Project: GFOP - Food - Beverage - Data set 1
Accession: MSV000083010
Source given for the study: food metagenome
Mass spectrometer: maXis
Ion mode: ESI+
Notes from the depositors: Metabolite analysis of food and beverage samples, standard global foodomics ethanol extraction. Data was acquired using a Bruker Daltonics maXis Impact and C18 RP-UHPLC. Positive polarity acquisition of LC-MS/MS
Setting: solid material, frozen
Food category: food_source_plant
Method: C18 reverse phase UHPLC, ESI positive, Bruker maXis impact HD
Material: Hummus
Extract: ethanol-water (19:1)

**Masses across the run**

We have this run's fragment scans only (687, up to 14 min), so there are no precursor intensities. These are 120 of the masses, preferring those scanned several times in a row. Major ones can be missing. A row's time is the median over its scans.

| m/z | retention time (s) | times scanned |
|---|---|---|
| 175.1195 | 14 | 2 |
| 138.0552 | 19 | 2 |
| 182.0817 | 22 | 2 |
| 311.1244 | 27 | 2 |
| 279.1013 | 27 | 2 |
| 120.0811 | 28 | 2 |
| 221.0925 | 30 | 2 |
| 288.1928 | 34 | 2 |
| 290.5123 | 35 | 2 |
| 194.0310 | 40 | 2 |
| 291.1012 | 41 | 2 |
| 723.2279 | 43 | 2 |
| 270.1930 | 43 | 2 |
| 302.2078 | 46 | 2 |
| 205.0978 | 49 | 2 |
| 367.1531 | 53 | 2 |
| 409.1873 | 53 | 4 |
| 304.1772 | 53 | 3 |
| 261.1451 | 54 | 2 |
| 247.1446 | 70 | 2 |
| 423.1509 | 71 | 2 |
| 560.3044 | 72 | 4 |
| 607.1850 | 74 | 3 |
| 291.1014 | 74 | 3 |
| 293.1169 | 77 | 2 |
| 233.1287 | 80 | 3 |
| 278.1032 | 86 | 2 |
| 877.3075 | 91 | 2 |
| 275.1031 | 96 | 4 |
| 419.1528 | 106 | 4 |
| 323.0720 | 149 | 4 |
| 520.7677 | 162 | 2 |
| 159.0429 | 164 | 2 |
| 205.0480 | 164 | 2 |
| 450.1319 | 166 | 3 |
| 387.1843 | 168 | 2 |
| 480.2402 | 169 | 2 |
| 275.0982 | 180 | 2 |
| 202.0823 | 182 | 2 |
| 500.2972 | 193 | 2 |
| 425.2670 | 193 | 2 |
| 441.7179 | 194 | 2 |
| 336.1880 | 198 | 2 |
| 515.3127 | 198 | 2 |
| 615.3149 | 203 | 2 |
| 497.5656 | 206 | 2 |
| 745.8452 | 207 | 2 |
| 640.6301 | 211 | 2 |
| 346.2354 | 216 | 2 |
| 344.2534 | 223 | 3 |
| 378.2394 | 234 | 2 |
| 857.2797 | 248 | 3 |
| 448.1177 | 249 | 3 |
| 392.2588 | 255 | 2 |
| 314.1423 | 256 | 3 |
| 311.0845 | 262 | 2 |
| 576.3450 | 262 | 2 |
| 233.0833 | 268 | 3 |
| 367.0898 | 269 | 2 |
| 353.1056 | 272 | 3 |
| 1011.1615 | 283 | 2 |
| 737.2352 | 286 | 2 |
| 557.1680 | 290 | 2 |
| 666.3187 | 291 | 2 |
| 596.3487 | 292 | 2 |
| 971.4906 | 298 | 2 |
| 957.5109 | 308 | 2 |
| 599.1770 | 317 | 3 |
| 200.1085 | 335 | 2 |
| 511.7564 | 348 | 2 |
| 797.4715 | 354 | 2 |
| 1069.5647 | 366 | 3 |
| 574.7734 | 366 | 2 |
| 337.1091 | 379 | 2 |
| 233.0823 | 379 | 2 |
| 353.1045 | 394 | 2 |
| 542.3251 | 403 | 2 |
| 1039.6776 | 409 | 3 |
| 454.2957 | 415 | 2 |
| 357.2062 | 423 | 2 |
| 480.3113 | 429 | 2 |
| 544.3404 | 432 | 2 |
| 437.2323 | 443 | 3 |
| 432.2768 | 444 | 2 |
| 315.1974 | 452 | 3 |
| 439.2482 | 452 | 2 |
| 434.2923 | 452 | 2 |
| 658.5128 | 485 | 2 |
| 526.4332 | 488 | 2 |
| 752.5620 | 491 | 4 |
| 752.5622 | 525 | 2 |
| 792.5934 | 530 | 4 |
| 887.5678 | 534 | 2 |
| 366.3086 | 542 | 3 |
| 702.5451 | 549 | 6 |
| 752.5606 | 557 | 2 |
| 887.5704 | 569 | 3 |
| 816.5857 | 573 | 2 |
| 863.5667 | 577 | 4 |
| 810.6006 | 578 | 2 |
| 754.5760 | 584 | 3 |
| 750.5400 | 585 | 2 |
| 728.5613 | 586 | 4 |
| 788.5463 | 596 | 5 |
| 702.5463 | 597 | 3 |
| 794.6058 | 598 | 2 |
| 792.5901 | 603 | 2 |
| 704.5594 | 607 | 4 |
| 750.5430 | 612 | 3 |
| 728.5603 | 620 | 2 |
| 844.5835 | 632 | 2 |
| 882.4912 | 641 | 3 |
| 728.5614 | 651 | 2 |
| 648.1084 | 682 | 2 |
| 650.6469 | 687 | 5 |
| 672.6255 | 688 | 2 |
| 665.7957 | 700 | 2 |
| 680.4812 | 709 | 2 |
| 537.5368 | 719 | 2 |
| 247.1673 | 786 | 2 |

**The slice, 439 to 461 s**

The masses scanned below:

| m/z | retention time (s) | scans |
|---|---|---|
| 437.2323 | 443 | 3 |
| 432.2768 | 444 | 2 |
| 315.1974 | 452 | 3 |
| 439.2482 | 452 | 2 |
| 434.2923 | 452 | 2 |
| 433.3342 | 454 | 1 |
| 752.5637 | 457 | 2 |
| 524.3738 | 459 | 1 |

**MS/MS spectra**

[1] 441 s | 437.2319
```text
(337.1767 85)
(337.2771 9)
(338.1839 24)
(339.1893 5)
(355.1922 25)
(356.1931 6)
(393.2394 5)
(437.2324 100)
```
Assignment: Best ion formula, uncertain: C25H34NaO5+.
Assigned peaks: 337.1767 C20H26NaO3+; 393.2394 C24H34NaO3+ (loss of CO2); 437.2324 precursor

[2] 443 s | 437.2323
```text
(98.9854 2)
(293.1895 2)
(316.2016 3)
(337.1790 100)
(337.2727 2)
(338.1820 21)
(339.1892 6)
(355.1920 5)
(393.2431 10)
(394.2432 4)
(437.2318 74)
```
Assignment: Best ion formula, uncertain: C25H34NaO5+.
Assigned peaks: 393.2431 C24H34NaO3+ (loss of CO2); 437.2318 precursor

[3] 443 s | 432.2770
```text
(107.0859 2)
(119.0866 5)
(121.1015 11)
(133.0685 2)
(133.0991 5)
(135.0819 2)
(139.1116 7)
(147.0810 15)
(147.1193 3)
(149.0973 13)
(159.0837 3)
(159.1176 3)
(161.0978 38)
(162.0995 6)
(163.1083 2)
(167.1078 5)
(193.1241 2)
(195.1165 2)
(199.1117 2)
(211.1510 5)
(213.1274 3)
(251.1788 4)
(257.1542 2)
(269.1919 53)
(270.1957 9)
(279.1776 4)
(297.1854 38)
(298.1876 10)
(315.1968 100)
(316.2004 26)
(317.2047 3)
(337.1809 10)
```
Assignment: Ion C25H38NO5+, likely [M+NH4]+ of C25H34O5; structure open. Class: Prenol lipids.
Assigned peaks: 119.0866 C9H11+; 121.1015 C9H13+; 139.1116 C9H15O+; 147.0810 C10H11O+; 149.0973 C10H13O+; 161.0978 C11H13O+; 167.1078 C10H15O2+; 251.1788 C19H23+; 269.1919 C19H25O+; 297.1854 C20H25O2+; 315.1968 C20H27O3+; 337.1809 C22H25O3+

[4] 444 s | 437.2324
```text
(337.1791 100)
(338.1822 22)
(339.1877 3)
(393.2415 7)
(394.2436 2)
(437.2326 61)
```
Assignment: Comes out with scan 3, and the two masses fit one molecule, C25H34O5, as [M+NH4]+ there and [M+Na]+ here. That would make the ion C25H34NaO5+.
Assigned peaks: 393.2415 C24H34NaO3+ (loss of CO2); 437.2326 precursor

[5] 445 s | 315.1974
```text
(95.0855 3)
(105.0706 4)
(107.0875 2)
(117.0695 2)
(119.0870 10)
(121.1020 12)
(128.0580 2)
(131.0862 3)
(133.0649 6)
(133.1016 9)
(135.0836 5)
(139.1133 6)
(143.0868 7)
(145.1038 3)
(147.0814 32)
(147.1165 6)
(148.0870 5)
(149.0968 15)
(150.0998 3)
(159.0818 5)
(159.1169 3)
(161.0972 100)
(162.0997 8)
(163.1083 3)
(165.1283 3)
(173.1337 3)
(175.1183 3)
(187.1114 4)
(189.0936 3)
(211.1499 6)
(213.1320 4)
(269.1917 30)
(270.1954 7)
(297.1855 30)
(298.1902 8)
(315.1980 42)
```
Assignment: Ion formula C20H27O3+; adduct and structure open.
Assigned peaks: 105.0706 C8H9+; 119.0870 C9H11+; 121.1020 C9H13+; 133.0649 C9H9O+; 133.1016 C10H13+; 139.1133 C9H15O+; 143.0868 C11H11+; 147.0814 C10H11O+; 147.1165 C11H15+; 149.0968 C10H13O+; 159.0818 C11H11O+; 161.0972 C11H13O+; 211.1499 C16H19+; 269.1917 C19H25O+ (loss of CH2O2); 297.1855 C20H25O2+ (loss of H2O); 315.1980 precursor

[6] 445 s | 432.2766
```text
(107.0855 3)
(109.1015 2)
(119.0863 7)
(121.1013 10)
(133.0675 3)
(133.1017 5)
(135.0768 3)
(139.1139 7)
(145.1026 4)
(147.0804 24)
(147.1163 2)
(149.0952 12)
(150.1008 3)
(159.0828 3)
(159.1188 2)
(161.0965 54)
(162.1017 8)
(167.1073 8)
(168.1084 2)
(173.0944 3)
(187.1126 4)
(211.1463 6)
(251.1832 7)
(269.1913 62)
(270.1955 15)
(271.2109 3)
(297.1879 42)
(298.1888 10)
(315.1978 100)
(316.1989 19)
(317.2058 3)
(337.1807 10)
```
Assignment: Ion C25H38NO5+, likely [M+NH4]+ of C25H34O5; structure open. Class: Prenol lipids.
Assigned peaks: 119.0863 C9H11+; 121.1013 C9H13+; 133.1017 C10H13+; 147.0804 C10H11O+; 149.0952 C10H13O+; 161.0965 C11H13O+; 167.1073 C10H15O2+; 269.1913 C19H25O+; 297.1879 C20H25O2+; 315.1978 C20H27O3+; 337.1807 C22H25O3+

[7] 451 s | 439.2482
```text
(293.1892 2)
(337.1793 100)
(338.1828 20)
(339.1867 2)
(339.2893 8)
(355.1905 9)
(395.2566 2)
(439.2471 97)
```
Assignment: Ion C25H36NaO5+, likely [M+Na]+ of C25H36O5; structure open.

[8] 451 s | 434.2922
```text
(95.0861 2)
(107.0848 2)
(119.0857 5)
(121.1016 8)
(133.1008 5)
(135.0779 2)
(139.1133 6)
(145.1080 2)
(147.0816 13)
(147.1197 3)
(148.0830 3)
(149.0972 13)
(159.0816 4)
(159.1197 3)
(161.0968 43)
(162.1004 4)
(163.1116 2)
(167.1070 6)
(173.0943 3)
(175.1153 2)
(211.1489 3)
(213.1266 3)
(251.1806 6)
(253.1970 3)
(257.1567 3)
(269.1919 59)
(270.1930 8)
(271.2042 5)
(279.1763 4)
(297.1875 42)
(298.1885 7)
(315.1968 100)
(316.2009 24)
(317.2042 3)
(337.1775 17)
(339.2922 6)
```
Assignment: Elutes with scan 7, and the two masses fit one molecule, C25H36O5, as [M+Na]+ there and [M+NH4]+ here. The ion is then C25H40NO5+.
Assigned peaks: 119.0857 C9H11+; 121.1016 C9H13+; 133.1008 C10H13+; 139.1133 C9H15O+; 147.0816 C10H11O+; 149.0972 C10H13O+; 161.0968 C11H13O+; 167.1070 C10H15O2+; 269.1919 C19H25O+; 271.2042 C19H27O+; 315.1968 C20H27O3+

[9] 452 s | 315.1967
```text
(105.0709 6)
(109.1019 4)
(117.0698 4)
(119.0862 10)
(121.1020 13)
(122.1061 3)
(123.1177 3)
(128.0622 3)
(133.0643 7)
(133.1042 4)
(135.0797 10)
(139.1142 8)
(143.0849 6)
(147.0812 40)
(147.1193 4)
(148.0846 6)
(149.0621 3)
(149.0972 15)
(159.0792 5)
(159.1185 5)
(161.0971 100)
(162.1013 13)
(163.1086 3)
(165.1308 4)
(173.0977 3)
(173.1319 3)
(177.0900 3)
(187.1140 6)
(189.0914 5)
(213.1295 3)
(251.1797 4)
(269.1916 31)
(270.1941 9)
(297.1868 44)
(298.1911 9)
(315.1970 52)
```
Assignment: Ion formula C20H27O3+; adduct and structure open.
Assigned peaks: 105.0709 C8H9+; 117.0698 C9H9+; 119.0862 C9H11+; 121.1020 C9H13+; 133.0643 C9H9O+; 135.0797 C9H11O+; 143.0849 C11H11+; 147.0812 C10H11O+; 149.0972 C10H13O+; 159.1185 C12H15+; 161.0971 C11H13O+; 187.1140 C13H15O+; 189.0914 C12H13O2+; 251.1797 C19H23+ (loss of CH2O2 + H2O); 269.1916 C19H25O+ (loss of CH2O2); 297.1868 C20H25O2+ (loss of H2O); 315.1970 precursor

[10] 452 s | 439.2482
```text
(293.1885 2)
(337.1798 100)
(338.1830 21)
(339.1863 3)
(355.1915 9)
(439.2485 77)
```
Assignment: Ion C25H36NaO5+, likely [M+Na]+ of C25H36O5; structure open.

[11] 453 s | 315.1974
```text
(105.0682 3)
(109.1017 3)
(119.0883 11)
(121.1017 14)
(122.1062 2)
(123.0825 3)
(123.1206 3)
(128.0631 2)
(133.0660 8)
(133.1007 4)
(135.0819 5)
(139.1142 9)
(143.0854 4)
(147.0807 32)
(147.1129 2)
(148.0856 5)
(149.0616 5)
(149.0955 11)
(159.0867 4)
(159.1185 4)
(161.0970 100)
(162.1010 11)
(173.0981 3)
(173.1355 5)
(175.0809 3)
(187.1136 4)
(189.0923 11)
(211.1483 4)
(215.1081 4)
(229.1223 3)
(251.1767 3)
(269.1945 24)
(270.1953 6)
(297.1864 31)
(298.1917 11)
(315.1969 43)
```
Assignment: Ion formula C20H27O3+; adduct and structure open.
Assigned peaks: 121.1017 C9H13+; 133.0660 C9H9O+; 133.1007 C10H13+; 135.0819 C9H11O+; 143.0854 C11H11+; 147.0807 C10H11O+; 149.0955 C10H13O+; 161.0970 C11H13O+; 189.0923 C12H13O2+; 211.1483 C16H19+; 297.1864 C20H25O2+ (loss of H2O); 315.1969 precursor

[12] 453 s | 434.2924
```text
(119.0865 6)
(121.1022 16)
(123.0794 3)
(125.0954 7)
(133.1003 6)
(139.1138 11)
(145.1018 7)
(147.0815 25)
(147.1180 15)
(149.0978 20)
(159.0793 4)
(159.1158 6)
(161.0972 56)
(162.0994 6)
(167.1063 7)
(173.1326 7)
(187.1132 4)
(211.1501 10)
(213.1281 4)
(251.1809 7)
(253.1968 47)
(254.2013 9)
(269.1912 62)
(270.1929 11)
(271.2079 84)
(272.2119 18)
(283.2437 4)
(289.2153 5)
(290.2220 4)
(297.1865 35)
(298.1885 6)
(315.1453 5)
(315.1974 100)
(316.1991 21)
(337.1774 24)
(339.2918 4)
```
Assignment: Comes out with scan 7, and together they fit one molecule, C25H36O5, as [M+Na]+ there and [M+NH4]+ here. The ion is then C25H40NO5+.
Assigned peaks: 119.0865 C9H11+; 121.1022 C9H13+; 125.0954 C8H13O+; 133.1003 C10H13+; 145.1018 C11H13+; 147.0815 C10H11O+; 147.1180 C11H15+; 149.0978 C10H13O+; 159.1158 C12H15+; 161.0972 C11H13O+; 167.1063 C10H15O2+; 173.1326 C13H17+; 187.1132 C13H15O+; 211.1501 C16H19+; 213.1281 C15H17O+; 253.1968 C19H25+; 269.1912 C19H25O+; 271.2079 C19H27O+; 289.2153 C19H29O2+; 315.1974 C20H27O3+

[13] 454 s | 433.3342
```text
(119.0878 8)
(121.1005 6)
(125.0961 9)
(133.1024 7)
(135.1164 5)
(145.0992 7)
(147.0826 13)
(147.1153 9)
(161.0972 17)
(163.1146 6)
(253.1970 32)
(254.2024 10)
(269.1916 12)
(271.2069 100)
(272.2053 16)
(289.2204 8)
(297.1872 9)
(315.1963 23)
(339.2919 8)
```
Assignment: Tentatively Gitogenin, CC1CCC2(OC1)OC1CC3C4CCC5CC(O)C(O)CC5(C)C4CCC3(C)C1C2C or a related isomer (C27H44O4, [M+H]+).
Assigned peaks: 121.1005 C9H13+; 125.0961 C8H13O+; 133.1024 C10H13+; 135.1164 C10H15+; 161.0972 C11H13O+; 271.2069 C19H27O+; 339.2919 C21H39O3+ (loss of C6H6O)
Candidates for C27H44O4 [M+H]+, with the chance of each: Gitogenin, CC1CCC2(OC1)OC1CC3C4CCC5CC(O)C(O)CC5(C)C4CCC3(C)C1C2C: 0.26; Rockogenin, CC1CCC2(OC1)OC1CC3C4CCC5CC(O)CCC5(C)C4CC(O)C3(C)C1C2C: 0.07; Chlorogenin, CC1CCC2(OC1)OC1CC3C4CC(O)C5CC(O)CCC5(C)C4CCC3(C)C1C2C: 0.05; 5beta-spirostan-1beta,3alpha-diol, CC1CCC2(OC1)OC1CC3C4CCC5CC(O)CC(O)C5(C)C4CCC3(C)C1C2C: 0.04; none of these: 0.58

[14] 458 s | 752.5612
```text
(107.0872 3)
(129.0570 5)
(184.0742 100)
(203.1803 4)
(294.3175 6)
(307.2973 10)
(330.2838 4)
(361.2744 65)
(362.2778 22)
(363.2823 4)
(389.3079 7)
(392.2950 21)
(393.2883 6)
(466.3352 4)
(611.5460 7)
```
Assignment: Ion formula C43H79NO7P+; adduct and structure open. Class: Glycerophospholipids.
Assigned peaks: 184.0742 C5H15NO4P+; 203.1803 C15H23+; 294.3175 C20H40N+; 361.2744 C23H37O3+; 389.3079 C25H41O3+; 611.5460 C41H71O3+

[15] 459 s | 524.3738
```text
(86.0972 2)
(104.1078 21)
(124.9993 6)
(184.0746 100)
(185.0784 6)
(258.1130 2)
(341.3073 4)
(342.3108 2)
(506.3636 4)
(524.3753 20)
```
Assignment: LPC 18:0, C26H54NO7P, [M+H]+; lysophosphatidylcholine by its class-specific fragments. The spectrum gives chain length, not branching or attachment site.
Assigned peaks: 104.1078 C5H14NO+; 124.9993 C2H6O4P+; 506.3636 C26H53NO6P+ (loss of H2O); 524.3753 precursor

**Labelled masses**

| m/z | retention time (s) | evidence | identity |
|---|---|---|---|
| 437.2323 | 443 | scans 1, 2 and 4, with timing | probably [M+Na]+ of the molecule that gives 432.2768 (C25H34O5) |
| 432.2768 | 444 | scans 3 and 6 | probably C25H34O5 [M+NH4]+ |
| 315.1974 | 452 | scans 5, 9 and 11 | C20H27O3+ |
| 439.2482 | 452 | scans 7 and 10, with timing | probably [M+Na]+ of the molecule that gives 434.2923 (C25H36O5) |
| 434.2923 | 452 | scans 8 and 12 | probably C25H36O5 [M+NH4]+ |
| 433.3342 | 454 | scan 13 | tentatively Gitogenin or an isomer, C27H44O4 [M+H]+ |
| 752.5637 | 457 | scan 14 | C43H79NO7P+ |
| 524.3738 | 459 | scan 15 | LPC 18:0, C26H54NO7P [M+H]+ |

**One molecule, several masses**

- At 444 s, 2 masses probably come from one molecule, C25H34O5: 432.2768 [M+NH4]+ and 437.2323 [M+Na]+.
- At 452 s, 2 masses probably come from one molecule, C25H36O5: 434.2923 [M+NH4]+ and 439.2482 [M+Na]+.